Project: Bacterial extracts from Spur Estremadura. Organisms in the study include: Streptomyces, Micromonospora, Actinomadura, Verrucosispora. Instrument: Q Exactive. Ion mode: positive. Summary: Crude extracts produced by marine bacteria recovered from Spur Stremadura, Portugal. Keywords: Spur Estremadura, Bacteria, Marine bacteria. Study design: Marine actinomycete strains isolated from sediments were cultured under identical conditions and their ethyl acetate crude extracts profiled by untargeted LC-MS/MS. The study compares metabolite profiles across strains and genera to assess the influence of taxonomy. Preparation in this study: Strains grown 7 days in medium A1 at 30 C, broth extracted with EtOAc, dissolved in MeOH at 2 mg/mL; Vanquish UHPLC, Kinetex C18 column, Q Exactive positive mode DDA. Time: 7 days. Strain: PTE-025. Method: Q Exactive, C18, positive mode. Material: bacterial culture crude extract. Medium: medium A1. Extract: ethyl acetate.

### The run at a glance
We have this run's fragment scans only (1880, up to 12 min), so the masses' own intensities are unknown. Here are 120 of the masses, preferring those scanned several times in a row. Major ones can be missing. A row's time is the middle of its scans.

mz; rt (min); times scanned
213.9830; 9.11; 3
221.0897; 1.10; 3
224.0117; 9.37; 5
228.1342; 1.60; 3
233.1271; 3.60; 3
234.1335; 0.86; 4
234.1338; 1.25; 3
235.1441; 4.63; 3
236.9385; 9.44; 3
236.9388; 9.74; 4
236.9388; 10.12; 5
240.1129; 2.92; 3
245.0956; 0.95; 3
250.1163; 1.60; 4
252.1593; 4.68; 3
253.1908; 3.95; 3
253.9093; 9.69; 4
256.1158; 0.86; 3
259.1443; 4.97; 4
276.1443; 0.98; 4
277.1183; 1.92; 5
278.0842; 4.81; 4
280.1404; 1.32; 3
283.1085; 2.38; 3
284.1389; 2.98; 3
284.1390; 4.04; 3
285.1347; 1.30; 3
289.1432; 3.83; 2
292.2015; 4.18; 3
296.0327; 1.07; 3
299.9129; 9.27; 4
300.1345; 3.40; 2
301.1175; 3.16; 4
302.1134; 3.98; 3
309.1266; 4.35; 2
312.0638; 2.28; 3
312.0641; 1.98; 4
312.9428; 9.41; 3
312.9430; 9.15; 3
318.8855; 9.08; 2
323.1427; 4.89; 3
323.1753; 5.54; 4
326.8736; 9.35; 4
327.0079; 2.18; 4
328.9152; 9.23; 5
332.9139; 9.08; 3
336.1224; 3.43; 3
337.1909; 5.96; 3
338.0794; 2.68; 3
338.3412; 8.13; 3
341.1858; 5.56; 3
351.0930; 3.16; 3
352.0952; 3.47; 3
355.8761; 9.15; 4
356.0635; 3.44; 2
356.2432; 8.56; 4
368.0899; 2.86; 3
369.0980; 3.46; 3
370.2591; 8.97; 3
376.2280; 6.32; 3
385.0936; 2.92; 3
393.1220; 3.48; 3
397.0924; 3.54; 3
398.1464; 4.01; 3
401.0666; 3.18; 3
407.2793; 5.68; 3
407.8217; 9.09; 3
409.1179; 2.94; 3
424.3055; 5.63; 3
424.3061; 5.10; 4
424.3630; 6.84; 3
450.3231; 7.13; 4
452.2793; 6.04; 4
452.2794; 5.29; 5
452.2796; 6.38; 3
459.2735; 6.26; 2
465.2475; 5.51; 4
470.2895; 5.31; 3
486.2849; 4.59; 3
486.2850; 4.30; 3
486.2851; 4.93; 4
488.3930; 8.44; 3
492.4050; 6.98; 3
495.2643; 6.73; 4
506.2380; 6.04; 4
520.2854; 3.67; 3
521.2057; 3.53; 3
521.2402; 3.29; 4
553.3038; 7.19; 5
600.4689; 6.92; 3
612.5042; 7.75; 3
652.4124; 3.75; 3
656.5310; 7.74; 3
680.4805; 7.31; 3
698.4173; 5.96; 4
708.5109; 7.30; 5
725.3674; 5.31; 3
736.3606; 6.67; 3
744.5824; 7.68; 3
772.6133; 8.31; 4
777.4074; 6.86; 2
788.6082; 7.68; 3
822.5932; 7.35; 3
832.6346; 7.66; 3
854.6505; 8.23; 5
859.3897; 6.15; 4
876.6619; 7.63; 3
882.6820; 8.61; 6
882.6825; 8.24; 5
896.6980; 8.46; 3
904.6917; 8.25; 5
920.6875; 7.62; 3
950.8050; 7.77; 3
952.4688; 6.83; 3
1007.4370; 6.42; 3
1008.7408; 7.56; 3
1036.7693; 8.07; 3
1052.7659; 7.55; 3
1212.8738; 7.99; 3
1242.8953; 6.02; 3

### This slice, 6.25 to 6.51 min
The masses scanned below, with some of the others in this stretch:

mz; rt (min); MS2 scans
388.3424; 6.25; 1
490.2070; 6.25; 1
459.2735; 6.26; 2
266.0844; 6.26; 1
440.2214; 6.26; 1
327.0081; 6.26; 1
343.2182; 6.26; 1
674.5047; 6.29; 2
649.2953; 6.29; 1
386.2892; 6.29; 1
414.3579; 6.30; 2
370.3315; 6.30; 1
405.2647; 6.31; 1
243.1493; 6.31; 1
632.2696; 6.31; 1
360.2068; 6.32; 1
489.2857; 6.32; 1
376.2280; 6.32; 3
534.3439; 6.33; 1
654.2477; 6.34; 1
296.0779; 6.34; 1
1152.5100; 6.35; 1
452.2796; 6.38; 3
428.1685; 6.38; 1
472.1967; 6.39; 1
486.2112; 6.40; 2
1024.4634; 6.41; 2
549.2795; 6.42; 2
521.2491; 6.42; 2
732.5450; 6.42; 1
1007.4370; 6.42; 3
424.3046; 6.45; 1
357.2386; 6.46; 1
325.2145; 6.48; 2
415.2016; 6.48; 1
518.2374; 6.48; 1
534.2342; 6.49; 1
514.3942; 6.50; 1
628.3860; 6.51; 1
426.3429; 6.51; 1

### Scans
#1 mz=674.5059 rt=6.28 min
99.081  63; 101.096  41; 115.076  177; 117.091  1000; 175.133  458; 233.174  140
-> [M+NH4]+ of C33H68O12, probably PPG (11), CC(O)COC(C)COC(C)COC(C)COC(C)COC(C)COC(C)COC(C)COC(C)COC(C)COC(C)CO. Confidence 0.70.
Ranked candidates for C33H68O12 [M+NH4]+: PPG (11), CC(O)COC(C)COC(C)COC(C)COC(C)COC(C)COC(C)COC(C)COC(C)COC(C)COC(C)CO (70%) | none of these (30%)
Fragment ions: 233.174 C12H25O4+ | 175.133 C9H19O3+ | 117.091 C6H13O2+ | 115.076 C6H11O2+ | 101.096 C6H13O+ | 99.081 C6H11O+

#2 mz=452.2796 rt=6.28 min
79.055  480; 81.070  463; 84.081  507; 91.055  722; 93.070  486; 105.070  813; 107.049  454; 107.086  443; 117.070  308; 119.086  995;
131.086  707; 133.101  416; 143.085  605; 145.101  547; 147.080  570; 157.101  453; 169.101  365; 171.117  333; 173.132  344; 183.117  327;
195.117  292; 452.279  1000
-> Likely formula C28H37NO4 ([M+H]+, ion C28H38NO4+). Confidence 0.92.
Fragment ions: 452.279 C28H38NO4+ precursor | 195.117 C15H15+ | 183.117 C14H15+ | 173.132 C13H17+ | 171.117 C13H15+ | 169.101 C13H13+ | 157.101 C12H13+ | 147.080 C10H11O+ | 145.101 C11H13+ | 143.085 C11H11+ | 133.101 C10H13+ | 131.086 C10H11+ | 119.086 C9H11+ | 117.070 C9H9+ | 107.086 C8H11+ | 107.049 C7H7O+ | 105.070 C8H9+ | 93.070 C7H9+ | 91.055 C7H7+ | 84.081 C5H10N+ | 81.070 C6H9+ | 79.055 C6H7+

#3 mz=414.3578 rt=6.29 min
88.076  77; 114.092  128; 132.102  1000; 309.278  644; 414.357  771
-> Composition C24H48NO4+; not identified further. Confidence 1.00.
Fragment ions: 414.357 C24H48NO4+ precursor | 309.278 C20H37O2+ | 132.102 C6H14NO2+ | 114.092 C6H12NO+ | 88.076 C4H10NO+

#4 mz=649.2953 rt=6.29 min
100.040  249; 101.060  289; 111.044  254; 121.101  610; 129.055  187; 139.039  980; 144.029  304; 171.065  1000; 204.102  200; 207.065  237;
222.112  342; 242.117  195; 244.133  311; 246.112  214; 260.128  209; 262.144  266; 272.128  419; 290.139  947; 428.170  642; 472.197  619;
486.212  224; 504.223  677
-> Small ions: 121.101 C9H13+, 111.044 C6H7O2+, 101.060 C5H9O2+, 100.040 C4H6NO2+. Candidate ion formulas, none certain: C32H45N2O12+ 0.19; C27H45N4O14+ 0.09.

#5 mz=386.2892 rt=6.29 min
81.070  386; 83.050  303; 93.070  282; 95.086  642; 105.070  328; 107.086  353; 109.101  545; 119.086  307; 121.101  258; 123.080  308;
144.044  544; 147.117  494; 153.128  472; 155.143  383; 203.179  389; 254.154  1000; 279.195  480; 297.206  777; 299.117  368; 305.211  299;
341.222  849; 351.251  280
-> Tentative composition C21H40NO5+. Confidence 0.68.
Ranked candidates for C21H36O5 [M+NH4]+: Carboprost, CCCCCC(C)(O)C=CC1C(O)CC(O)C1CC=CCCCC(=O)O (11%) | none of these (89%)
Fragment ions: 305.211 C19H29O3+ | 297.206 C17H29O4+ (loss of C4H11NO) | 203.179 C15H23+ | 155.143 C10H19O+ | 153.128 C10H17O+ | 147.117 C11H15+ | 144.044 C9H6NO+ | 123.080 C8H11O+ | 121.101 C9H13+ | 119.086 C9H11+ | 109.101 C8H13+ | 107.086 C8H11+ | 105.070 C8H9+ | 95.086 C7H11+ | 93.070 C7H9+ | 83.050 C5H7O+ | 81.070 C6H9+

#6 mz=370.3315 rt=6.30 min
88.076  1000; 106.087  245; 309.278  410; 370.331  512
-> Lipid FA 18:1 amide of diethanolamine (C22H43NO3, [M+H]+); chains and positions are not fixed. Confidence 0.97.
Fragment ions: 370.331 C22H44NO3+ precursor | 309.278 C20H37O2+ (loss of C2H7NO) | 106.087 C4H12NO2+ | 88.076 C4H10NO+

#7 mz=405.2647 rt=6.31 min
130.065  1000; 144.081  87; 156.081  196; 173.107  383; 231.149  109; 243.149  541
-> Tentative composition C25H33N4O+. Confidence 0.74.
Ranked candidates for C25H32N4O [M+H]+: COc1ccccc1N1CCN(C2CCN(Cc3c[nH]c4ccccc34)CC2)CC1 (12%) | none of these (88%)
Fragment ions: 243.149 C15H19N2O+ | 231.149 C14H19N2O+ | 173.107 C11H13N2+ | 156.081 C11H10N+ | 144.081 C10H10N+ | 130.065 C9H8N+

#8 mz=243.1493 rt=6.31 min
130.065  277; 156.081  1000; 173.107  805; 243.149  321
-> Composition C15H19N2O+; not identified further. Confidence 0.99.
Fragment ions: 243.149 C15H19N2O+ precursor | 173.107 C11H13N2+ (loss of C4H6O) | 156.081 C11H10N+ (loss of C4H9NO) | 130.065 C9H8N+

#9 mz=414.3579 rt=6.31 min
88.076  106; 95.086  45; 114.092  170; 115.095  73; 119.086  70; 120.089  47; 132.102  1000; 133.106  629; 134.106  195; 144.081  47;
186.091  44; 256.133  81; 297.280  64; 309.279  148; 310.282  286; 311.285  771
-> Composition C24H48NO4+; not identified further.

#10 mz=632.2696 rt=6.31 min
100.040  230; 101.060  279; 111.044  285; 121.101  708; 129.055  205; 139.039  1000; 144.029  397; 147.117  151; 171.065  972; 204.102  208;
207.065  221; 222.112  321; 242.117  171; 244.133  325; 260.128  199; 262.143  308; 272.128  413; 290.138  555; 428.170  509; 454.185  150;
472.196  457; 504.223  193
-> Tentative composition C32H42NO12+. Confidence 0.59.
Fragment ions: 504.223 C26H34NO9+ | 472.196 C25H30NO8+ | 454.185 C25H28NO7+ | 428.170 C23H26NO7+ | 290.138 C16H20NO4+ | 272.128 C16H18NO3+ | 262.143 C15H20NO3+ | 260.128 C15H18NO3+ | 244.133 C15H18NO2+ | 242.117 C15H16NO2+ | 222.112 C12H16NO3+ | 207.065 C11H11O4+ | 204.102 C12H14NO2+ | 171.065 C8H11O4+ | 147.117 C11H15+ | 144.029 C5H6NO4+ | 139.039 C7H7O3+ | 129.055 C6H9O3+ | 121.101 C9H13+ | 111.044 C6H7O2+ | 101.060 C5H9O2+ | 100.040 C4H6NO2+

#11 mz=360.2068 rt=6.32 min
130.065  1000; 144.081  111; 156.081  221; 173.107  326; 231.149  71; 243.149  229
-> Likely formula C23H25N3O ([M+H]+, ion C23H26N3O+). Confidence 0.82.
Fragment ions: 243.149 C15H19N2O+ | 231.149 C14H19N2O+ | 173.107 C11H13N2+ | 156.081 C11H10N+ | 144.081 C10H10N+ | 130.065 C9H8N+

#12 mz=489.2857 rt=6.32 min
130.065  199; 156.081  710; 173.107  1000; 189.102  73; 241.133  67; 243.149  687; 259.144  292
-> Tentative composition C29H37N4O3+. Confidence 0.51.
Ranked candidates for C29H36N4O3 [M+H]+: CC(C)Cn1ccc2c(NC(=O)C(Cc3cn(C)c4ccccc34)NC(=O)OC(C)(C)C)cccc21 (34%) | none of these (66%)
Fragment ions: 259.144 C15H19N2O2+ | 243.149 C15H19N2O+ | 241.133 C15H17N2O+ | 189.102 C11H13N2O+ | 173.107 C11H13N2+ | 156.081 C11H10N+ | 130.065 C9H8N+

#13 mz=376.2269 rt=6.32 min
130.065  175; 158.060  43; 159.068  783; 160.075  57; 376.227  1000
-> Likely formula C25H29NO2 ([M+H]+, ion C25H30NO2+). Confidence 0.76.
Fragment ions: 376.227 C25H30NO2+ precursor | 160.075 C10H10NO+ | 159.068 C10H9NO+• | 158.060 C10H8NO+ | 130.065 C9H8N+

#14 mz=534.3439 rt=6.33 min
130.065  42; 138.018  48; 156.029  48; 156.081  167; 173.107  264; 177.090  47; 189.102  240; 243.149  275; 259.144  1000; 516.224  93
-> Small ions: 173.107 C11H13N2+, 156.081 C11H10N+.

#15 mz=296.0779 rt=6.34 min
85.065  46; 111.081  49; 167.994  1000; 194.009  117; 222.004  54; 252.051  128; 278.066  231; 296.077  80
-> Likely formula C14H17NO2S2 ([M+H]+, ion C14H18NO2S2+). Confidence 0.93.
Ranked candidates for C14H17NO2S2 [M+H]+: O=C(O)CCCCCCSc1nc2ccccc2s1 (in silico) (23%) | none of these (77%)
Fragment ions: 296.077 C14H18NO2S2+ precursor | 278.066 C14H16NOS2+ (loss of H2O) | 252.051 C12H14NOS2+ (loss of C2H4O) | 222.004 C10H8NOS2+ (loss of C4H10O) | 194.009 C9H8NS2+ | 167.994 C7H6NS2+ | 111.081 C7H11O+ | 85.065 C5H9O+

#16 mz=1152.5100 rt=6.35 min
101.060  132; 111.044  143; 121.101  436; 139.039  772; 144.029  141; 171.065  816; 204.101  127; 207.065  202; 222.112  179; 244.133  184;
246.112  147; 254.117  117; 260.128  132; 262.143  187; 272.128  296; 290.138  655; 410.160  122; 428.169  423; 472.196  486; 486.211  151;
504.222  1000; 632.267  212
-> Small ions: 121.101 C9H13+, 101.060 C5H9O2+.

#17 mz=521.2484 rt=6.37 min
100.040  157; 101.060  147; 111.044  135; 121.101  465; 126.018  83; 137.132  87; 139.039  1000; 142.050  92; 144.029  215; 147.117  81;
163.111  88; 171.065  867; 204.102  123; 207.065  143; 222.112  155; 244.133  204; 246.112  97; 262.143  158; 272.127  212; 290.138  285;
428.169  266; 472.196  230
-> Tentatively Antibiotic BU-2313 B, COC(=O)C1C(C)OC2(C)CC(=O)C3OC12OC(C(C)C=C(C)C=CC(O)=C1C(=O)CNC1=O)C3C or a related isomer (C26H33NO9, [M+NH4]+). Confidence 0.51.
Ranked candidates for C26H33NO9 [M+NH4]+: Antibiotic BU-2313 B, COC(=O)C1C(C)OC2(C)CC(=O)C3OC12OC(C(C)C=C(C)C=CC(O)=C1C(=O)CNC1=O)C3C (32%) | COC(=O)C1C(C)OC2C(C)C(=O)C3OC21OC(C(C)C=C(C)C=CC(O)=C1C(=O)CNC1=O)C3C (13%) | COC(=O)C(C)C1OC12CC(=O)C1OC2(C)OC(C(C)C=C(C)C=CC(=O)C2=C(O)NCC2=O)C1C (3%) | none of these (52%)
Fragment ions: 472.196 C25H30NO8+ | 428.169 C23H26NO7+ | 290.138 C16H20NO4+ | 272.127 C16H18NO3+ | 262.143 C15H20NO3+ | 246.112 C14H16NO3+ | 244.133 C15H18NO2+ | 222.112 C12H16NO3+ | 207.065 C11H11O4+ | 204.102 C12H14NO2+ | 171.065 C8H11O4+ | 163.111 C11H15O+ | 147.117 C11H15+ | 144.029 C5H6NO4+ | 142.050 C6H8NO3+ | 139.039 C7H7O3+ | 137.132 C10H17+ | 126.018 C5H4NO3+ | 121.101 C9H13+ | 111.044 C6H7O2+ | 101.060 C5H9O2+ | 100.040 C4H6NO2+

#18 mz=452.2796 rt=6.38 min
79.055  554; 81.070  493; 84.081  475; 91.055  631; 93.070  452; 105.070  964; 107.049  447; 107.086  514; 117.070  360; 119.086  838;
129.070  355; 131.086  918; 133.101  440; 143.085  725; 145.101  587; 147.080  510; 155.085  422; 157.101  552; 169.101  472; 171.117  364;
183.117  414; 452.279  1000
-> Likely formula C28H37NO4 ([M+H]+, ion C28H38NO4+). Confidence 0.92.
Fragment ions: 452.279 C28H38NO4+ precursor | 183.117 C14H15+ | 171.117 C13H15+ | 169.101 C13H13+ | 157.101 C12H13+ | 155.085 C12H11+ | 147.080 C10H11O+ | 145.101 C11H13+ | 143.085 C11H11+ | 133.101 C10H13+ | 131.086 C10H11+ | 129.070 C10H9+ | 119.086 C9H11+ | 117.070 C9H9+ | 107.086 C8H11+ | 107.049 C7H7O+ | 105.070 C8H9+ | 93.070 C7H9+ | 91.055 C7H7+ | 84.081 C5H10N+ | 81.070 C6H9+ | 79.055 C6H7+

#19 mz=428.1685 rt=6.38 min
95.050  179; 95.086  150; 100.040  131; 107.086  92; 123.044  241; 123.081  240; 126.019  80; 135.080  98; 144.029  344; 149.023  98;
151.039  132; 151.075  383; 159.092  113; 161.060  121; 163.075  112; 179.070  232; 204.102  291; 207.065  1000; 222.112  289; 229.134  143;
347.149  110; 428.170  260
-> Small ions: 159.092 C10H11N2+, 126.019 C5H4NO3+, 107.086 C8H11+, 100.040 C4H6NO2+, 95.086 C7H11+, 95.050 C6H7O+. Candidate ion formulas, none certain: C18H26N3O9+ 0.13.

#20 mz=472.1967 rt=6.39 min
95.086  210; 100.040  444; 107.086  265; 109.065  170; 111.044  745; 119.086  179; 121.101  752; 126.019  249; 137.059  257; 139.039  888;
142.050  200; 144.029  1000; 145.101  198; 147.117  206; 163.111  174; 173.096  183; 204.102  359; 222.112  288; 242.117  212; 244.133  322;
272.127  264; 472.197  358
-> Tentative composition C25H30NO8+. Confidence 0.57.
Fragment ions: 472.197 C25H30NO8+ precursor | 272.127 C16H18NO3+ | 244.133 C15H18NO2+ | 242.117 C15H16NO2+ | 222.112 C12H16NO3+ | 204.102 C12H14NO2+ | 173.096 C12H13O+ | 163.111 C11H15O+ | 147.117 C11H15+ | 145.101 C11H13+ | 144.029 C5H6NO4+ | 142.050 C6H8NO3+ | 139.039 C7H7O3+ | 137.059 C8H9O2+ | 126.019 C5H4NO3+ | 121.101 C9H13+ | 119.086 C9H11+ | 111.044 C6H7O2+ | 109.065 C7H9O+ | 107.086 C8H11+ | 100.040 C4H6NO2+ | 95.086 C7H11+

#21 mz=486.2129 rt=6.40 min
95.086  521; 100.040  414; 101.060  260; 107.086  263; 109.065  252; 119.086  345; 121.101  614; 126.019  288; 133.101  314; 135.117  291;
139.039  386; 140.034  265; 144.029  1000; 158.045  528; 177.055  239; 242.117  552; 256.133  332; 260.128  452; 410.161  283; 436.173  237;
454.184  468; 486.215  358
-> Comes out with scan 17, and the two masses fit one molecule, C26H33NO9, as [M+NH4]+ there and [M+H-H2O]+ here. So this ion is probably C26H32NO8+.
Fragment ions: 486.215 C26H32NO8+ precursor | 454.184 C25H28NO7+ (loss of CH4O) | 436.173 C25H26NO6+ | 410.161 C23H24NO6+ (loss of C3H8O2) | 260.128 C15H18NO3+ | 256.133 C16H18NO2+ | 242.117 C15H16NO2+ | 177.055 C10H9O3+ | 158.045 C6H8NO4+ | 144.029 C5H6NO4+ | 140.034 C6H6NO3+ | 139.039 C7H7O3+ | 135.117 C10H15+ | 133.101 C10H13+ | 126.019 C5H4NO3+ | 121.101 C9H13+ | 119.086 C9H11+ | 109.065 C7H9O+ | 107.086 C8H11+ | 101.060 C5H9O2+ | 100.040 C4H6NO2+ | 95.086 C7H11+

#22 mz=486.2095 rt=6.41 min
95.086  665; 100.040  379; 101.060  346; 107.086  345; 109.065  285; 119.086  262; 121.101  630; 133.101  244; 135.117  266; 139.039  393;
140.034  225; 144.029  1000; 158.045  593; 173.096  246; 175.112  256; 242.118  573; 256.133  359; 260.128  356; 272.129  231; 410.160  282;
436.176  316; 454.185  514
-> Appears at about the same time as scan 17, and together they fit one molecule, C26H33NO9, as [M+NH4]+ there and [M+H-H2O]+ here. Going by this scan only: Precursor loses CH4O to 454.185. Candidate ion formulas, none certain: C19H37NO11P+ 0.69; C26H32NO8+ 0.22. If right, neutral C19H36NO11P, [M+H]+. If C19H37NO11P+: assigned ions: 454.185 C18H33NO10P+, 436.176 C18H31NO9P+, 410.160 C16H29NO9P+, 272.129 C16H18NO3+, 260.128 C15H18NO3+, 256.133 C16H18NO2+, 242.118 C15H16NO2+, 175.112 C12H15O+, 173.096 C12H13O+, 158.045 C6H8NO4+, 144.029 C5H6NO4+, 140.034 C6H6NO3+, 139.039 C7H7O3+, 135.117 C10H15+, 133.101 C10H13+, 121.101 C9H13+, 119.086 C9H11+, 109.065 C7H9O+, 107.086 C8H11+, 101.060 C5H9O2+, 100.040 C4H6NO2+, 95.086 C7H11+.

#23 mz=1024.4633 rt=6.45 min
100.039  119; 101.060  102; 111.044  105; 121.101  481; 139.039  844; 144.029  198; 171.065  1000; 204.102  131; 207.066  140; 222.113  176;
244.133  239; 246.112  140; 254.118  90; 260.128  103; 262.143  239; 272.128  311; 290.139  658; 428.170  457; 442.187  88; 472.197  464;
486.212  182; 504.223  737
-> Comes out with scan 17, and the two masses fit one molecule, C26H33NO9, as [M+NH4]+ there and [2M+NH4]+ here. That would make the ion C52H70N3O18+.
Fragment ions: 504.223 C26H34NO9+ | 486.212 C26H32NO8+ | 472.197 C25H30NO8+ | 442.187 C24H28NO7+ | 428.170 C23H26NO7+ | 290.139 C16H20NO4+ | 272.128 C16H18NO3+ | 262.143 C15H20NO3+ | 260.128 C15H18NO3+ | 254.118 C16H16NO2+ | 246.112 C14H16NO3+ | 244.133 C15H18NO2+ | 222.113 C12H16NO3+ | 207.066 C11H11O4+ | 204.102 C12H14NO2+ | 171.065 C8H11O4+ | 144.029 C5H6NO4+ | 139.039 C7H7O3+ | 121.101 C9H13+ | 111.044 C6H7O2+ | 101.060 C5H9O2+ | 100.039 C4H6NO2+

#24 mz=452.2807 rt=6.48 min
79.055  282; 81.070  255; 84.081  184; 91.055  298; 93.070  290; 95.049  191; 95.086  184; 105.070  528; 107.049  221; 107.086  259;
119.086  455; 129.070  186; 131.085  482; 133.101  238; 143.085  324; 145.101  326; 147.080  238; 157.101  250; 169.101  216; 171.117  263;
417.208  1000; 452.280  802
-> Likely formula C28H37NO4 ([M+H]+, ion C28H38NO4+). Confidence 0.90.
Fragment ions: 452.280 C28H38NO4+ precursor | 171.117 C13H15+ | 169.101 C13H13+ | 157.101 C12H13+ | 147.080 C10H11O+ | 145.101 C11H13+ | 143.085 C11H11+ | 133.101 C10H13+ | 131.085 C10H11+ | 129.070 C10H9+ | 119.086 C9H11+ | 107.086 C8H11+ | 107.049 C7H7O+ | 105.070 C8H9+ | 95.086 C7H11+ | 95.049 C6H7O+ | 93.070 C7H9+ | 91.055 C7H7+ | 84.081 C5H10N+ | 81.070 C6H9+ | 79.055 C6H7+

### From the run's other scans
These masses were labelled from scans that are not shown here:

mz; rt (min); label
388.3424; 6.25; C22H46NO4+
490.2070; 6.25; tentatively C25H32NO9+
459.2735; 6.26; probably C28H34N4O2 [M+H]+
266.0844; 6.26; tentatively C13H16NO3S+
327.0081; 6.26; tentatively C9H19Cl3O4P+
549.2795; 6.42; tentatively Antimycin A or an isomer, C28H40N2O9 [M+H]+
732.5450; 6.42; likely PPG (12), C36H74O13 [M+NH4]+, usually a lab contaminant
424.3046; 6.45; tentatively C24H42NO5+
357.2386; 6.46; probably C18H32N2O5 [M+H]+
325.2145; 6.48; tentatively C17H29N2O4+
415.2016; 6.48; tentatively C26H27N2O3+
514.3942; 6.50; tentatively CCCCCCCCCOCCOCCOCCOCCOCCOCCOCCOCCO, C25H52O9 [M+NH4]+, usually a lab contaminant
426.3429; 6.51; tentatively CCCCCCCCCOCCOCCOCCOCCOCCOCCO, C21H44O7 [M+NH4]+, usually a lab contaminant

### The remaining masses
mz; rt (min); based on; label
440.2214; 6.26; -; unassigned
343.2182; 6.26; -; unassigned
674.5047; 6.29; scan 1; likely PPG (11), C33H68O12 [M+NH4]+, usually a lab contaminant
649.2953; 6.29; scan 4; unassigned
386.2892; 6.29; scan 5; tentatively C21H40NO5+
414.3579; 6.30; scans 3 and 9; C24H48NO4+
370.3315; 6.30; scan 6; FA 18:1 amide of diethanolamine, C22H43NO3 [M+H]+, usually a lab contaminant
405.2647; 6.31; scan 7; tentatively C25H33N4O+
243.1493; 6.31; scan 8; C15H19N2O+
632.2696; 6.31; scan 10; tentatively C32H42NO12+
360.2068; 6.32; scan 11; probably C23H25N3O [M+H]+
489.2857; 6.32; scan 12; tentatively C29H37N4O3+
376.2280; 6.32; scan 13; probably C25H29NO2 [M+H]+
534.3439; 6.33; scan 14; unassigned
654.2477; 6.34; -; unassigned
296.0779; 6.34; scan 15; probably C14H17NO2S2 [M+H]+
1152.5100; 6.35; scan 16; unassigned
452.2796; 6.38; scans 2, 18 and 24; probably C28H37NO4 [M+H]+
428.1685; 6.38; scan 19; unassigned
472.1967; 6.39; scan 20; tentatively C25H30NO8+
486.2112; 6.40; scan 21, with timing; probably [M+H-H2O]+ of the molecule that gives 521.2491 (tentatively Antibiotic BU-2313 B or an isomer)
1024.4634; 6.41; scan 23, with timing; probably [2M+NH4]+ of the molecule that gives 521.2491 (tentatively Antibiotic BU-2313 B or an isomer)
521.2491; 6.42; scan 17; tentatively Antibiotic BU-2313 B or an isomer, C26H33NO9 [M+NH4]+
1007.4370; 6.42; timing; probably [2M+H]+ of the molecule that gives 521.2491 (tentatively Antibiotic BU-2313 B or an isomer)
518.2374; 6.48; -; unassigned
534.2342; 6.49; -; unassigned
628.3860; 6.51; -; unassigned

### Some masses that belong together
- At 6.42 min, 4 masses probably come from one molecule, tentatively Antibiotic BU-2313 B or an isomer (C26H33NO9): 521.2491 [M+NH4]+, 486.2112 [M+H-H2O]+, 1007.4370 [2M+H]+ and 1024.4634 [2M+NH4]+.